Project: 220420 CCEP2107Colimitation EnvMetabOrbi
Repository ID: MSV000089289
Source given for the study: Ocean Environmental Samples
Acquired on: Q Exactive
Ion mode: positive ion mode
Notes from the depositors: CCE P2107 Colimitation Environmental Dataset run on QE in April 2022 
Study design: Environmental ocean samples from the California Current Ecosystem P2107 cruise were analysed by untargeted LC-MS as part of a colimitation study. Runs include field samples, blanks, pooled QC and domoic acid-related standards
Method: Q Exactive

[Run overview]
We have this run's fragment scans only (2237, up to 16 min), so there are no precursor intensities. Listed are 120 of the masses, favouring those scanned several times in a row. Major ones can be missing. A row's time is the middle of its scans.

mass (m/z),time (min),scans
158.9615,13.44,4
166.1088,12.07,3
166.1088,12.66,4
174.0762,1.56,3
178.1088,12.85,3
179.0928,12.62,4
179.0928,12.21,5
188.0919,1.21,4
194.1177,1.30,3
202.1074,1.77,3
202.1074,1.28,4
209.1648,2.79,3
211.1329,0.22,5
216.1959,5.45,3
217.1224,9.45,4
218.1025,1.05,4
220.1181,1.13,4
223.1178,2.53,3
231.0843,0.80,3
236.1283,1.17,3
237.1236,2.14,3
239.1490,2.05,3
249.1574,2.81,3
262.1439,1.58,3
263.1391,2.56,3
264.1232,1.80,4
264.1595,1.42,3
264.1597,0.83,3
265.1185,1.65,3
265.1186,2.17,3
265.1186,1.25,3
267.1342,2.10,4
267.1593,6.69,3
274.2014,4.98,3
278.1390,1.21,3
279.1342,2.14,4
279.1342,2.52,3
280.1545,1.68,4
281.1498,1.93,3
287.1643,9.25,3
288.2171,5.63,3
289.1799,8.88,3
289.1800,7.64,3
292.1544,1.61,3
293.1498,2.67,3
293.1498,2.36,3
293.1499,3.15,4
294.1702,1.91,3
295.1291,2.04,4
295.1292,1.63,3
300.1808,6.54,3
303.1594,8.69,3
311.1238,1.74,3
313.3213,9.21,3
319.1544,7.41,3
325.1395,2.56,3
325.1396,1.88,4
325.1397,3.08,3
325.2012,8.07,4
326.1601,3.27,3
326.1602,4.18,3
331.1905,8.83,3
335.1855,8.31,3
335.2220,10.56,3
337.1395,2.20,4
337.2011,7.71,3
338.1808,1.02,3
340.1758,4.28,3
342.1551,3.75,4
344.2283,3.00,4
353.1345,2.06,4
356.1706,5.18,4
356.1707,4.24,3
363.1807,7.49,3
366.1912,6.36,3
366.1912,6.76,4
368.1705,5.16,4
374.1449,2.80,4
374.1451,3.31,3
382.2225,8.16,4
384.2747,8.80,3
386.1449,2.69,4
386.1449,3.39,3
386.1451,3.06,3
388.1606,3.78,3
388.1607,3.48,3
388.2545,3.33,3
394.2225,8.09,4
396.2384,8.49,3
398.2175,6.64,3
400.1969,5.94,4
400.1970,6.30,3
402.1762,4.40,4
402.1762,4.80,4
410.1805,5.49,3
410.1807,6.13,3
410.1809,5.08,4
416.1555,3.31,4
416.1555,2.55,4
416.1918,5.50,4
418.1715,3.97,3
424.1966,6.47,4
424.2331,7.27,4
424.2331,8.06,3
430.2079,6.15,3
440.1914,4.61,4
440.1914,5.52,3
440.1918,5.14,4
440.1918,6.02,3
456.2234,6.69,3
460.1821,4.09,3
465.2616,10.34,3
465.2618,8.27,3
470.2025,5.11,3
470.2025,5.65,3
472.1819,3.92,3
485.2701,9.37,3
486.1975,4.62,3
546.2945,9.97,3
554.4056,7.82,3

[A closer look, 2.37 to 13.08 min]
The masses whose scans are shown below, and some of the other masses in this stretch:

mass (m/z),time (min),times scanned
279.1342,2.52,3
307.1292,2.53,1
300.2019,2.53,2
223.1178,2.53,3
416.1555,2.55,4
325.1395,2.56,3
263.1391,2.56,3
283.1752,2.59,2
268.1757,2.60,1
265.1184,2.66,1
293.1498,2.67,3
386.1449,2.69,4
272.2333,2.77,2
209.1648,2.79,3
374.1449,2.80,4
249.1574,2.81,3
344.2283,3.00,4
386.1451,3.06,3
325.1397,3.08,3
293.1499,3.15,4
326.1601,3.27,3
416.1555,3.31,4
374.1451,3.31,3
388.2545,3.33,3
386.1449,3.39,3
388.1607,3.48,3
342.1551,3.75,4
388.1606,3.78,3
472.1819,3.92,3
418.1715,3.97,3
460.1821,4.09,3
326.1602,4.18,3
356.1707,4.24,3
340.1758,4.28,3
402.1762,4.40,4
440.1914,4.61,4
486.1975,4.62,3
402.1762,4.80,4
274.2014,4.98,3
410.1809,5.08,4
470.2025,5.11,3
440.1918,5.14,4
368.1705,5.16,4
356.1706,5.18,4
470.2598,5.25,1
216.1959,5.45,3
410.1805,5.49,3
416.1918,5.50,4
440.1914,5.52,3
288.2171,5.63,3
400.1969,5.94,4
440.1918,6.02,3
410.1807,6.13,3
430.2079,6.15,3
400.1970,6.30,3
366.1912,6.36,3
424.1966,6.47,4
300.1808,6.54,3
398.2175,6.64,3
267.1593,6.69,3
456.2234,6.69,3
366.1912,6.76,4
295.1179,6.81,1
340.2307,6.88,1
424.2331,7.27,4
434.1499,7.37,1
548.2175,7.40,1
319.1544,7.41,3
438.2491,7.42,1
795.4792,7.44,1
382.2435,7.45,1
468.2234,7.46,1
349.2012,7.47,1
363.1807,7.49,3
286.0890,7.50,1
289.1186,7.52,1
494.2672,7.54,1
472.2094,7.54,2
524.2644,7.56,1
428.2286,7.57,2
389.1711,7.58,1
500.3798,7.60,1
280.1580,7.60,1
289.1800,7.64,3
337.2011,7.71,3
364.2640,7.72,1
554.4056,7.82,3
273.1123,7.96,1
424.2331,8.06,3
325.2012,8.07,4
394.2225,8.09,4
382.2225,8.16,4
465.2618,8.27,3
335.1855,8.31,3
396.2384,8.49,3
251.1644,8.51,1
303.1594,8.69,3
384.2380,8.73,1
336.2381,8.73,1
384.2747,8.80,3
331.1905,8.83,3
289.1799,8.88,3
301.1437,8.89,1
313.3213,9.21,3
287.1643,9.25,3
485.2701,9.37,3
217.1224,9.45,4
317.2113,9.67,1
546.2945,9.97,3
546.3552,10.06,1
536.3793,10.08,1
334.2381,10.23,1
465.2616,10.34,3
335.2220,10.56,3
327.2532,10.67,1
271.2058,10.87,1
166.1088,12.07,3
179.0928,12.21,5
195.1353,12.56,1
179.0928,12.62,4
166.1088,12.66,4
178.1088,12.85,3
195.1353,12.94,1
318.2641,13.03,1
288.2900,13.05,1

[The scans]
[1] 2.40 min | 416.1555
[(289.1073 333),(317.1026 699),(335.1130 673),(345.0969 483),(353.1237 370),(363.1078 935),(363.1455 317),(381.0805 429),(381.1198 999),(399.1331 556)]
Likely formula C18H22O10 ([M+NH4]+, ion C18H26NO10+).
Annotated peaks:
  289.1073 = C16H17O5+
  317.1026 = C17H17O6+
  335.1130 = C17H19O7+
  345.0969 = C18H17O7+
  353.1237 = C17H21O8+ (loss of CH5NO2)
  363.1078 = C18H19O8+ (loss of 2 H2O + NH3)

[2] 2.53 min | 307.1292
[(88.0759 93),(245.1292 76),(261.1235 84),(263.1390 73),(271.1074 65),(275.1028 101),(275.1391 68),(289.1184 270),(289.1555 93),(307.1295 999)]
Tentative composition C15H19N2O5+.
Annotated peaks:
  88.0759 = C4H10NO+
  245.1292 = C14H17N2O2+ (loss of CH2O3)
  261.1235 = C14H17N2O3+ (loss of CH2O2)
  263.1390 = C14H19N2O3+ (loss of CO2)
  271.1074 = C15H15N2O3+ (loss of 2 H2O)
  275.1028 = C14H15N2O4+ (loss of CH4O)
  289.1184 = C15H17N2O4+ (loss of H2O)
  307.1295 = C15H19N2O5+ (precursor)

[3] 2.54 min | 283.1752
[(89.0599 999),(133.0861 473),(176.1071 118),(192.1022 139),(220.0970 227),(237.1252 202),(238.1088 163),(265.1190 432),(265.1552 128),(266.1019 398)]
Fragments with one fitting formula: 133.0861 C6H13O3+, 89.0599 C4H9O2+. Commonly read as 133.0861 (polyethylene glycol unit), 89.0599 (polyethylene glycol unit), though other structures fit.

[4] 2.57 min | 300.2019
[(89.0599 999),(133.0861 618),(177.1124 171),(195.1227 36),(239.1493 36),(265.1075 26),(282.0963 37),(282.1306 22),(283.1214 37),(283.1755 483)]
C12H26O7, seen as [M+NH4]+; assigned to Hexaethylene glycol, OCCOCCOCCOCCOCCOCCO. Class: Organooxygen compounds.
Ranked candidates for C12H26O7 [M+NH4]+:
  Hexaethylene glycol, OCCOCCOCCOCCOCCOCCO 95%
  something else 5%
Annotated peaks:
  89.0599 = C4H9O2+ from *CCOCCO
  133.0861 = C6H13O3+ from *CCOCCOCCO
  283.1755 = C12H27O7+ (loss of NH3)

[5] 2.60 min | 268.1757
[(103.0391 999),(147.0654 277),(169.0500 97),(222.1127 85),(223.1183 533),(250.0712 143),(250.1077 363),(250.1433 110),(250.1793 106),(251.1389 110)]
Likely formula C11H22O6 ([M+NH4]+, ion C11H26NO6+).
Annotated peaks:
  103.0391 = C4H7O3+
  147.0654 = C6H11O4+
  223.1183 = C9H19O6+ (loss of C2H7N)

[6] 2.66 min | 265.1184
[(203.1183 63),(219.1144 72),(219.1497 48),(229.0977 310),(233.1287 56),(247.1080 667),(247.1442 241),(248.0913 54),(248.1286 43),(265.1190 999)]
Likely formula C13H16N2O4 ([M+H]+, ion C13H17N2O4+).
Annotated peaks:
  203.1183 = C12H15N2O+ (loss of CH2O3)
  229.0977 = C13H13N2O2+ (loss of 2 H2O)
  247.1080 = C13H15N2O3+ (loss of H2O)
  248.0913 = C13H14NO4+ (loss of NH3)
  265.1190 = C13H17N2O4+ (precursor)

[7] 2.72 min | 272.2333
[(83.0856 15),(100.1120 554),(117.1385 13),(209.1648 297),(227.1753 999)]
Mass differences fit C2H7N to 227.1753. Tentative formulas, best first: C14H30N3O2+, score 0.84. If right, neutral C14H29N3O2, [M+H]+. If C14H30N3O2+: peaks explained: 227.1753 C12H23N2O2+, 209.1648 C12H21N2O+, 100.1120 C6H14N+.

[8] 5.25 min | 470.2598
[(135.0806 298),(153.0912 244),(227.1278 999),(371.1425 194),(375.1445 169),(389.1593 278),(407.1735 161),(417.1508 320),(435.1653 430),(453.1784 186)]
Fragments with one fitting formula: 153.0912 C9H13O2+, 135.0806 C9H11O+.

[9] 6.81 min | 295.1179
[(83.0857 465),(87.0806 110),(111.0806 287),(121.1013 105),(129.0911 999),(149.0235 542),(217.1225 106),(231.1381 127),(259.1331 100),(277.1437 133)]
Likely formula C15H18O6 ([M+H]+, ion C15H19O6+).
Annotated peaks:
  83.0857 = C6H11+
  87.0806 = C5H11O+
  111.0806 = C7H11O+
  121.1013 = C9H13+
  129.0911 = C7H13O2+
  149.0235 = C8H5O3+
  217.1225 = C14H17O2+ (loss of CH2O4)

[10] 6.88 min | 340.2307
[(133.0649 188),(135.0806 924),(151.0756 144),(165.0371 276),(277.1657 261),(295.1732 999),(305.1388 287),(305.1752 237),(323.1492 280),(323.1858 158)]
The ion is C19H34NO2S+.
Annotated peaks:
  133.0649 = C9H9O+
  135.0806 = C9H11O+
  151.0756 = C9H11O2+
  165.0371 = C9H9OS+
  295.1732 = C17H27O2S+ (loss of C2H7N)

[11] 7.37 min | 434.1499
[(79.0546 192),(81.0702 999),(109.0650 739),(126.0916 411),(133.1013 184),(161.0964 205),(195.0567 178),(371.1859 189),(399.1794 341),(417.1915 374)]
Fragments with one fitting formula: 133.1013 C10H13+, 126.0916 C7H12NO+, 109.0650 C7H9O+, 81.0702 C6H9+, 79.0546 C6H7+.

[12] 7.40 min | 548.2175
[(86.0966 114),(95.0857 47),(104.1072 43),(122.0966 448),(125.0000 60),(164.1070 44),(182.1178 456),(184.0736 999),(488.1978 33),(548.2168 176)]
Tentative formulas, best first: C24H40NO9P2+, score 0.60. If C24H40NO9P2+: assigned product ions: 184.0736 C5H15NO4P+, 182.1178 C10H16NO2+, 164.1070 C10H14NO+, 125.0000 C2H6O4P+, 122.0966 C8H12N+, 104.1072 C5H14NO+, 95.0857 C7H11+, 86.0966 C5H12N+.

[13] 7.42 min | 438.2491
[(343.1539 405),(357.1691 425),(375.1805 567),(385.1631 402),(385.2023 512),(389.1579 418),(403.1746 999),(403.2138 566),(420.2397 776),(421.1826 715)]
The ion is C23H36NO7+.
Annotated peaks:
  343.1539 = C20H23O5+
  357.1691 = C21H25O5+
  375.1805 = C21H27O6+
  385.2023 = C23H29O5+ (loss of 2 H2O + NH3)
  420.2397 = C23H34NO6+ (loss of H2O)

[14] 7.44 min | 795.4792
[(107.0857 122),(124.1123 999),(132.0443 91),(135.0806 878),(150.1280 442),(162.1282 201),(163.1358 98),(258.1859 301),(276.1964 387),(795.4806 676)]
Fragments with one fitting formula: 162.1282 C11H16N+, 150.1280 C10H16N+, 135.0806 C9H11O+, 124.1123 C8H14N+, 107.0857 C8H11+.

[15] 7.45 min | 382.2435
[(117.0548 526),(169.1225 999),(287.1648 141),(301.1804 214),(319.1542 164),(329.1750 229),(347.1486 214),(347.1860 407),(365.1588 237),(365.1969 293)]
Tentative composition C17H36NO8+. A better scan would help confirm this. Some main peaks are unassigned, so the spectrum may be mixed.

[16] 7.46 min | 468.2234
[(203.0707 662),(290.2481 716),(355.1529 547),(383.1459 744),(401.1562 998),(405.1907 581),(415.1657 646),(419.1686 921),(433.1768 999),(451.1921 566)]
The ion is C23H34NO9+. A better scan would help confirm this.
Annotated peaks:
  203.0707 = C12H11O3+
  290.2481 = C19H32NO+
  405.1907 = C22H29O7+ (loss of CH5NO2)

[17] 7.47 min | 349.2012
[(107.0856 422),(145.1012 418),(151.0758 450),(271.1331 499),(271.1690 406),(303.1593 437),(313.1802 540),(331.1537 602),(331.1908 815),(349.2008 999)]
Likely formula C20H28O5 ([M+H]+, ion C20H29O5+).
Ranked candidates for C20H28O5 [M+H]+:
  CC(C)C12C=C3C(O)CC4C5(C)CCC(OC5=O)C4(C)C3(CC1)OO2 6%
  Tricholomalide A, C=C1COC2C3C(=O)CC(C(C)C)C3(C)CC3OC(=O)CC3(C)C12O 4%
  something else 90%
Annotated peaks:
  107.0856 = C8H11+
  145.1012 = C11H13+
  151.0758 = C9H11O2+
  271.1331 = C17H19O3+
  271.1690 = C18H23O2+ (loss of C2H6O3)
  303.1593 = C18H23O4+ (loss of C2H6O)
  313.1802 = C20H25O3+ (loss of 2 H2O)
  331.1908 = C20H27O4+ (loss of H2O)
  349.2008 = C20H29O5+ (precursor)

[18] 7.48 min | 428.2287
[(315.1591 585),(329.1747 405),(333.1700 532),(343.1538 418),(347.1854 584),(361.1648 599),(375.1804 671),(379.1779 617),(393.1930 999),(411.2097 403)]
Likely formula C21H30O8 ([M+NH4]+, ion C21H34NO8+).
Annotated peaks:
  315.1591 = C19H23O4+
  329.1747 = C20H25O4+
  333.1700 = C19H25O5+
  343.1538 = C20H23O5+
  347.1854 = C20H27O5+
  361.1648 = C20H25O6+
  375.1804 = C21H27O6+ (loss of 2 H2O + NH3)

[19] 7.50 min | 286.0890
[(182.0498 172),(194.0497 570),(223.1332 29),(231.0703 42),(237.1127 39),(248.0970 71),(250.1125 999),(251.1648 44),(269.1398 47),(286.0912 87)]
Likely formula C11H16ClN5S ([M+H]+, ion C11H17ClN5S+).
Annotated peaks:
  182.0498 = C6H8N5S+
  194.0497 = C7H8N5S+ (loss of C4H9Cl)
  250.1125 = C11H16N5S+ (loss of HCl)
  286.0912 = C11H17ClN5S+ (precursor)

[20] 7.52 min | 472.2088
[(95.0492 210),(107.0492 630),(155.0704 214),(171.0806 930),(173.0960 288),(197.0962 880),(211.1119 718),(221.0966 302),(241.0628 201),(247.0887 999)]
Tentative composition C23H35ClNO7+.
Annotated peaks:
  95.0492 = C6H7O+
  107.0492 = C7H7O+
  155.0704 = C8H11O3+
  171.0806 = C12H11O+
  173.0960 = C12H13O+
  197.0962 = C14H13O+
  211.1119 = C15H15O+
  221.0966 = C16H13O+
  241.0628 = C12H14ClO3+
  247.0887 = C15H16ClO+

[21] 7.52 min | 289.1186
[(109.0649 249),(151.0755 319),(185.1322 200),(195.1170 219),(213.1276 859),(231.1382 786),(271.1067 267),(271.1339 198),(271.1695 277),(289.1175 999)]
Likely formula C15H16N2O4 ([M+H]+, ion C15H17N2O4+).

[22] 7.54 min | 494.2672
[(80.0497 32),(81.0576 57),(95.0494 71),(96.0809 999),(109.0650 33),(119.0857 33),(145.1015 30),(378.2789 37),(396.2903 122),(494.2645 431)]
Mass differences fit H3PO4 to 396.2903. Fragments with one fitting formula: 96.0809 C6H10N+, 95.0494 C6H7O+.

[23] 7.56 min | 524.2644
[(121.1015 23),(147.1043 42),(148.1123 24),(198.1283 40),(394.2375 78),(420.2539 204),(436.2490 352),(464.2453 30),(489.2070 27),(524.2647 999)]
Tentative formulas, best first: C30H38NO7+, score 0.81. If right, neutral C30H37NO7, [M+H]+. If C30H38NO7+: assigned product ions: 436.2490 C27H34NO4+, 420.2539 C27H34NO3+, 394.2375 C25H32NO3+, 198.1283 C14H16N+, 148.1123 C10H14N+, 121.1015 C9H13+.

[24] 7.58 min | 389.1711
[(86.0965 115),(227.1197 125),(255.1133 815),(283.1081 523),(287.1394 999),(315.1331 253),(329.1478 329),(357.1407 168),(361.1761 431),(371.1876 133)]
Likely formula C20H24N2O6 ([M+H]+, ion C20H25N2O6+).
Annotated peaks:
  86.0965 = C5H12N+
  255.1133 = C15H15N2O2+
  283.1081 = C16H15N2O3+
  287.1394 = C16H19N2O3+
  361.1761 = C19H25N2O5+ (loss of CO)

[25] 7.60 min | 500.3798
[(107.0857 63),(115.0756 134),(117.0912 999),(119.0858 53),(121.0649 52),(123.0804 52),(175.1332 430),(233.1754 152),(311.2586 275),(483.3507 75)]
[M+NH4]+ of C24H50O9; probably PPG (8), CC(O)COC(C)COC(C)COC(C)COC(C)COC(C)COC(C)COC(C)CO or a near isomer. Class: Organooxygen compounds.
Ranked candidates for C24H50O9 [M+NH4]+:
  PPG (8), CC(O)COC(C)COC(C)COC(C)COC(C)COC(C)COC(C)COC(C)CO 21%
  something else 79%
Annotated peaks:
  107.0857 = C8H11+
  115.0756 = C6H11O2+
  117.0912 = C6H13O2+
  119.0858 = C9H11+
  121.0649 = C8H9O+
  123.0804 = C8H11O+
  175.1332 = C9H19O3+
  233.1754 = C12H25O4+

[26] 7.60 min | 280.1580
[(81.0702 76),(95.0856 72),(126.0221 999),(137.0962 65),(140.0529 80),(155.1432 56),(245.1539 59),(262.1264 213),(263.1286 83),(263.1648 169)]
The ion is C12H26NO4S+. Class: Fatty Acyls.
Annotated peaks:
  81.0702 = C6H9+
  95.0856 = C7H11+
  126.0221 = C2H8NO3S+
  137.0962 = C9H13O+
  140.0529 = C7H10NS+
  155.1432 = C10H19O+

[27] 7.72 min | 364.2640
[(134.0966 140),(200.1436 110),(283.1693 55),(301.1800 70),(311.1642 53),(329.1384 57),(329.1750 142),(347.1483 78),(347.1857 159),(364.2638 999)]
Fragments with one fitting formula: 134.0966 C9H12N+.

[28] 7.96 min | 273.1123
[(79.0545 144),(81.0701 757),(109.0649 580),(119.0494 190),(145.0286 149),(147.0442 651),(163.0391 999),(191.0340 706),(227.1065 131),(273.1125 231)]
The ion is C16H17O4+.
Annotated peaks:
  79.0545 = C6H7+
  81.0701 = C6H9+
  109.0649 = C7H9O+
  119.0494 = C8H7O+
  145.0286 = C9H5O2+
  147.0442 = C9H7O2+
  163.0391 = C9H7O3+
  191.0340 = C10H7O4+ (loss of C6H10)
  227.1065 = C15H15O2+ (loss of CH2O2)
  273.1125 = C16H17O4+ (precursor)

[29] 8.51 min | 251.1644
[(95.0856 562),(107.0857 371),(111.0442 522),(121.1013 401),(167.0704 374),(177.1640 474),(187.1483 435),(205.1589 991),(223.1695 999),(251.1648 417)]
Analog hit: 9,9a-dihydroxy-3,4a,5-trimethyl-5,6,7,8,8a,9-hexahydro-4H-benzo[f][1]benzofuran-2-one | CC1=C2CC3(C)C(C)CCCC3C(O)C2(O)OC1=O | [M+H-H2O]+ | delta +2.0157 | +H2. (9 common, 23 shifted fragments) Ion formula C15H23O3+. The link is tentative.
Annotated peaks:
  95.0856 = C7H11+
  107.0857 = C8H11+
  111.0442 = C6H7O2+
  121.1013 = C9H13+
  167.0704 = C9H11O3+ (loss of C6H12)
  177.1640 = C13H21+ (loss of C2H2O3)
  187.1483 = C14H19+ (loss of CH2O2 + H2O)
  205.1589 = C14H21O+ (loss of CH2O2)
  223.1695 = C14H23O2+ (loss of CO)
  251.1648 = C15H23O3+ (precursor)

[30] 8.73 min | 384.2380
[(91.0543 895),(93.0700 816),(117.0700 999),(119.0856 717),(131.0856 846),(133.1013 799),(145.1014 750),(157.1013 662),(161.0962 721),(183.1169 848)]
C20H30O6, [M+NH4]+: CC1CCC2(C)C(CC(O)C(O)C23CO3)C1(C)CCC1=CC(O)OC1=O or an isomer (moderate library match). Could also be CC1CCC2(C)C(CC(O)C(O)C23CO3)C1(C)CCC1=CC(=O)OC1O. (Organoheterocyclic compounds > Dihydrofurans).
Annotated peaks:
  91.0543 = C7H7+
  93.0700 = C7H9+
  117.0700 = C9H9+
  119.0856 = C9H11+
  131.0856 = C10H11+
  133.1013 = C10H13+
  145.1014 = C11H13+
  157.1013 = C12H13+
  183.1169 = C14H15+

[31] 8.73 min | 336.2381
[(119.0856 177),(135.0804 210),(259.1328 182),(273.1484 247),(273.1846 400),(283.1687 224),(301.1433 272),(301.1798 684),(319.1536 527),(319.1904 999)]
Fragments with one fitting formula: 135.0804 C9H11O+, 119.0856 C9H11+.

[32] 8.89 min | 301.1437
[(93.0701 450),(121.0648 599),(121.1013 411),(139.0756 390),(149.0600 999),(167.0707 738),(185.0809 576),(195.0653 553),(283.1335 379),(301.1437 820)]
The ion is C18H21O4+.
Annotated peaks:
  93.0701 = C7H9+
  121.0648 = C8H9O+
  121.1013 = C9H13+
  139.0756 = C8H11O2+
  149.0600 = C9H9O2+
  167.0707 = C9H11O3+
  185.0809 = C9H13O4+
  195.0653 = C10H11O4+
  283.1335 = C18H19O3+ (loss of H2O)
  301.1437 = C18H21O4+ (precursor)

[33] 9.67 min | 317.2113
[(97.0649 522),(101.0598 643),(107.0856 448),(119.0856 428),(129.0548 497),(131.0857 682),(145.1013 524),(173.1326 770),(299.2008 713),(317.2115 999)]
Level 3: related to the [M+H-H2O]+ ion of Dehydroepiandrosterone, CC12CCC3C(CC=C4CC(O)CCC43C)C1CCC2=O, with +CH2O2 (+46.0055 Da). 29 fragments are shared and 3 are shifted. That gives C20H29O3+. The formula is firmer than the structure.
Annotated peaks:
  97.0649 = C6H9O+
  101.0598 = C5H9O2+
  107.0856 = C8H11+
  119.0856 = C9H11+
  131.0857 = C10H11+
  145.1013 = C11H13+
  173.1326 = C13H17+
  299.2008 = C20H27O2+ (loss of H2O)
  317.2115 = C20H29O3+ (precursor)

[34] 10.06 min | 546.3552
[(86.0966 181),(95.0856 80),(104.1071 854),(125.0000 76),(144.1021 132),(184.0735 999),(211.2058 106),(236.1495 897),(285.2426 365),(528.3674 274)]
Level 3: LPC 20:3 | C28H52NO7P | [M+H]+. Double-bond position and branching are not determined.
Annotated peaks:
  86.0966 = C5H12N+
  95.0856 = C7H11+
  104.1071 = C5H14NO+
  125.0000 = C2H6O4P+
  144.1021 = C7H14NO2+
  184.0735 = C5H15NO4P+
  211.2058 = C14H27O+
  285.2426 = C17H33O3+

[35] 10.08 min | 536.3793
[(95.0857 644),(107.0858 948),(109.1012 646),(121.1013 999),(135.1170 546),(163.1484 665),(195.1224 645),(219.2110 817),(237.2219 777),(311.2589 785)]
Tentative formulas, best first: C27H54NO9+, score 0.83. If C27H54NO9+: peaks explained: 311.2589 C19H35O3+, 237.2219 C16H29O+, 219.2110 C16H27+, 195.1224 C8H19O5+, 163.1484 C12H19+, 135.1170 C10H15+, 121.1013 C9H13+, 109.1012 C8H13+, 107.0858 C8H11+, 95.0857 C7H11+.

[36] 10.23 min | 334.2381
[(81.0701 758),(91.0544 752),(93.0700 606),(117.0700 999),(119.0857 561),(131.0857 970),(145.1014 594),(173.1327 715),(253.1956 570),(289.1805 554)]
The ion is C20H32NO3+.
Annotated peaks:
  81.0701 = C6H9+
  91.0544 = C7H7+
  93.0700 = C7H9+
  117.0700 = C9H9+
  119.0857 = C9H11+
  131.0857 = C10H11+
  145.1014 = C11H13+
  173.1327 = C13H17+
  253.1956 = C19H25+
  289.1805 = C18H25O3+ (loss of C2H7N)

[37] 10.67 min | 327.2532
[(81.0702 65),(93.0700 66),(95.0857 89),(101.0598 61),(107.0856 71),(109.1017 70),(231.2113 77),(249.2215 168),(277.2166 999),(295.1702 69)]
The ion is C19H35O4+.
Annotated peaks:
  81.0702 = C6H9+
  93.0700 = C7H9+
  95.0857 = C7H11+
  101.0598 = C5H9O2+
  107.0856 = C8H11+
  109.1017 = C8H13+
  231.2113 = C17H27+
  249.2215 = C17H29O+ (loss of C2H6O3)
  277.2166 = C18H29O2+

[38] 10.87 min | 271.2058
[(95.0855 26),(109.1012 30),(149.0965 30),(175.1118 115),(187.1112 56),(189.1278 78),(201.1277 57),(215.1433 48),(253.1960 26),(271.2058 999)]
The ion is C19H27O+.
Annotated peaks:
  95.0855 = C7H11+
  109.1012 = C8H13+
  149.0965 = C10H13O+
  175.1118 = C12H15O+ (loss of C7H12)
  187.1112 = C13H15O+ (loss of C6H12)
  189.1278 = C13H17O+ (loss of C6H10)
  201.1277 = C14H17O+ (loss of C5H10)
  215.1433 = C15H19O+ (loss of C4H8)
  253.1960 = C19H25+ (loss of H2O)
  271.2058 = C19H27O+ (precursor)

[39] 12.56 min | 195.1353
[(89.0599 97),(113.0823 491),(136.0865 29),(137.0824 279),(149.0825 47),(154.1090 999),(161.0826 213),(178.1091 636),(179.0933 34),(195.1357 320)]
The ion is C8H15N6+.
Annotated peaks:
  113.0823 = C4H9N4+ (loss of C4H6N2)
  137.0824 = C6H9N4+ (loss of C2H6N2)
  149.0825 = C7H9N4+ (loss of CH6N2)
  154.1090 = C6H12N5+ (loss of C2H3N)
  178.1091 = C8H12N5+ (loss of NH3)
  195.1357 = C8H15N6+ (precursor)

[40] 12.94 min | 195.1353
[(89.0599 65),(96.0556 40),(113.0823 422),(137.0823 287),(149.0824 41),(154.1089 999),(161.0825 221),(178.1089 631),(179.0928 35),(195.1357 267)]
The ion is C8H15N6+.
Annotated peaks:
  96.0556 = C4H6N3+ (loss of C4H9N3)
  113.0823 = C4H9N4+ (loss of C4H6N2)
  137.0823 = C6H9N4+ (loss of C2H6N2)
  149.0824 = C7H9N4+ (loss of CH6N2)
  154.1089 = C6H12N5+ (loss of C2H3N)
  178.1089 = C8H12N5+ (loss of NH3)
  195.1357 = C8H15N6+ (precursor)

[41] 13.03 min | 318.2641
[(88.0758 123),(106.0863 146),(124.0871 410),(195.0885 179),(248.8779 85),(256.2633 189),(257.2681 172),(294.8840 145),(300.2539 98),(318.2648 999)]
Tentative composition C17H36NO4+. Another ion of the same compound would help confirm this.

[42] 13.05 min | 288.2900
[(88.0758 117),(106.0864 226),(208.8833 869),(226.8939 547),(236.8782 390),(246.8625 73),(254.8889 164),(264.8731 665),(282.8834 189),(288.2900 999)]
The ion is C17H38NO2+. Some main peaks are unassigned, so the spectrum may be mixed.

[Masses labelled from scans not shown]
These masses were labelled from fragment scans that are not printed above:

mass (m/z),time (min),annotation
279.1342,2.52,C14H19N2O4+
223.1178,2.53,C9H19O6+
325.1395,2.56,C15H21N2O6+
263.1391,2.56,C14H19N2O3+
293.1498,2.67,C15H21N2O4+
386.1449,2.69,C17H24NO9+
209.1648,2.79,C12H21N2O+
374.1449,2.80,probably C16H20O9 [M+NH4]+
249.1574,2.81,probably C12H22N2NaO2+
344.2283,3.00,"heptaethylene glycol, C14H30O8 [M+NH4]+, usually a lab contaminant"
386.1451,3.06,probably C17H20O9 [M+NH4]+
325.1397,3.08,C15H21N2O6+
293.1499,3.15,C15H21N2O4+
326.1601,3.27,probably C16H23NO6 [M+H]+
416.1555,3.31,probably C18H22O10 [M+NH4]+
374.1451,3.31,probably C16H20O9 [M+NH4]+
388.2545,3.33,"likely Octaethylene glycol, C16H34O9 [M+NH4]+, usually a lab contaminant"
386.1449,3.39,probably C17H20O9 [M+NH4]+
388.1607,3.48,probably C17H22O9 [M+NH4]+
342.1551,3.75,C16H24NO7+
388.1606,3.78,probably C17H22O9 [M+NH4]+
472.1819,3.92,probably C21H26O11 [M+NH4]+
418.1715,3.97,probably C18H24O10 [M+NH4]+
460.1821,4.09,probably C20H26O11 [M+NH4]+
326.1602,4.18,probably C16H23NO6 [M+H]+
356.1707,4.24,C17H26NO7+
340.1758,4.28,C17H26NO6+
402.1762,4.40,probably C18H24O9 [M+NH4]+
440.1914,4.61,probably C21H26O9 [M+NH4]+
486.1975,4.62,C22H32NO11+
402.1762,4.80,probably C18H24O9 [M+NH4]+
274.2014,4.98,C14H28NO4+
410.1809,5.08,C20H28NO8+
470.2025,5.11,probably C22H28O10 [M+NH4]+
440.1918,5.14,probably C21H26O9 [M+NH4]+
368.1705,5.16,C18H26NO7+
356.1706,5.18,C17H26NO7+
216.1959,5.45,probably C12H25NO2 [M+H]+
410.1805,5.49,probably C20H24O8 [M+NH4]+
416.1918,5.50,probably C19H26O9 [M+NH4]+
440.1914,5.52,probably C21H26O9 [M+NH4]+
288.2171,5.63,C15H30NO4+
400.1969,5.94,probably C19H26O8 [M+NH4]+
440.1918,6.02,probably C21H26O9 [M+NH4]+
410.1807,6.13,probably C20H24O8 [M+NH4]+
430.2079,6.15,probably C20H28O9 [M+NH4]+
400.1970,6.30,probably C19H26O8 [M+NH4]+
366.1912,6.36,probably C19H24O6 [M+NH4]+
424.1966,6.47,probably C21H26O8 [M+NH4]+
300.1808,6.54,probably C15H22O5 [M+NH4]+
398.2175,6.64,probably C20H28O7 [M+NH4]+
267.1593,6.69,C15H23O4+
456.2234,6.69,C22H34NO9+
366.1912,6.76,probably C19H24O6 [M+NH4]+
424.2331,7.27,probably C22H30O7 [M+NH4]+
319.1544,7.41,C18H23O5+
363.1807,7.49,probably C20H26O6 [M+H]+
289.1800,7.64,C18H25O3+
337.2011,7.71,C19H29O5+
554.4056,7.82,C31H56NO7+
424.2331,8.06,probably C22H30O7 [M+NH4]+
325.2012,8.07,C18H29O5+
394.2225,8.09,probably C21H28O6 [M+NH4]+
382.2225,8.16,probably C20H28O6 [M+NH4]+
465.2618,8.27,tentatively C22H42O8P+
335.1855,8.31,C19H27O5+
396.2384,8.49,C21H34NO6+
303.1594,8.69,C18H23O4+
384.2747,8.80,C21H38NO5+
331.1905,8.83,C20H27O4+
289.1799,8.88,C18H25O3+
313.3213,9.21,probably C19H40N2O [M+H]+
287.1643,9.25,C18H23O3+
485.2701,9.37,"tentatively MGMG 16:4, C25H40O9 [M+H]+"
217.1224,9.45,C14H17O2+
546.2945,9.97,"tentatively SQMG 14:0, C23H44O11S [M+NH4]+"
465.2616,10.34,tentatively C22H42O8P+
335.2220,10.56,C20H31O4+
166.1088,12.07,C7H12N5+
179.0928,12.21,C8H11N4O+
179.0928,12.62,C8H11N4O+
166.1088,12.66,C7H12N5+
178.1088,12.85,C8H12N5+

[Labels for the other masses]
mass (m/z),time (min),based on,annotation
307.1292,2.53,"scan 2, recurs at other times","tentatively C15H19N2O5+ (perhaps background, or a peak's tail)"
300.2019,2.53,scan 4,"Hexaethylene glycol, C12H26O7 [M+NH4]+, usually a lab contaminant"
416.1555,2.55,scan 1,probably C18H22O10 [M+NH4]+
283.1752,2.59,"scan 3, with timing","probably [M+H]+ of the molecule that gives 300.2019 (Hexaethylene glycol), usually a lab contaminant"
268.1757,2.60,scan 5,probably C11H22O6 [M+NH4]+
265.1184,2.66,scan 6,probably C13H16N2O4 [M+H]+
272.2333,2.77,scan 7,unassigned
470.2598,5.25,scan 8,unassigned
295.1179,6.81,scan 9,probably C15H18O6 [M+H]+
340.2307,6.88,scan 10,C19H34NO2S+
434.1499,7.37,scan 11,unassigned
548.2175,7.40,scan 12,unassigned
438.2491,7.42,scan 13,C23H36NO7+
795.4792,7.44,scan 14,unassigned
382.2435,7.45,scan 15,tentatively C17H36NO8+ (the spectrum may be mixed)
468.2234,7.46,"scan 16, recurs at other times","probably C23H34NO9+ (perhaps background, or a peak's tail)"
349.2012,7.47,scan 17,probably C20H28O5 [M+H]+
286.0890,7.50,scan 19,probably C11H16ClN5S [M+H]+
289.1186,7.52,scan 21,probably C15H16N2O4 [M+H]+
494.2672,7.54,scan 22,unassigned
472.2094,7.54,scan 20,tentatively C23H35ClNO7+
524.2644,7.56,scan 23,unassigned
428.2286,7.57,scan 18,probably C21H30O8 [M+NH4]+
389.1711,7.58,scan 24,probably C20H24N2O6 [M+H]+
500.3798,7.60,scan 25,"likely PPG (8) or an isomer, C24H50O9 [M+NH4]+, usually a lab contaminant"
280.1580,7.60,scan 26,C12H26NO4S+
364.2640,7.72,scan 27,unassigned
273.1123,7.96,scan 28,C16H17O4+
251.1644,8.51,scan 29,C15H23O3+
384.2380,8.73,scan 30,"tentatively CC1CCC2(C)C(CC(O)C(O)C23CO3)C1(C)CCC1=CC(O)OC1=O or an isomer, C20H30O6 [M+NH4]+"
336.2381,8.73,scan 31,unassigned
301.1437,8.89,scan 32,C18H21O4+
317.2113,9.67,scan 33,C20H29O3+
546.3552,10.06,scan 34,"LPC 20:3, C28H52NO7P [M+H]+"
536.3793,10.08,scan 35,unassigned
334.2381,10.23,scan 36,C20H32NO3+
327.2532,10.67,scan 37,C19H35O4+
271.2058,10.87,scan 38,C19H27O+
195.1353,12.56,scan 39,C8H15N6+
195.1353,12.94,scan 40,C8H15N6+
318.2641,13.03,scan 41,tentatively C17H36NO4+
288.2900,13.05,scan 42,probably C17H38NO2+ (the spectrum may be mixed)

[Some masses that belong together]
- At 2.53 min, 2 masses probably come from one molecule, Hexaethylene glycol (C12H26O7), usually a lab contaminant: 300.2019 [M+NH4]+ and 283.1752 [M+H]+.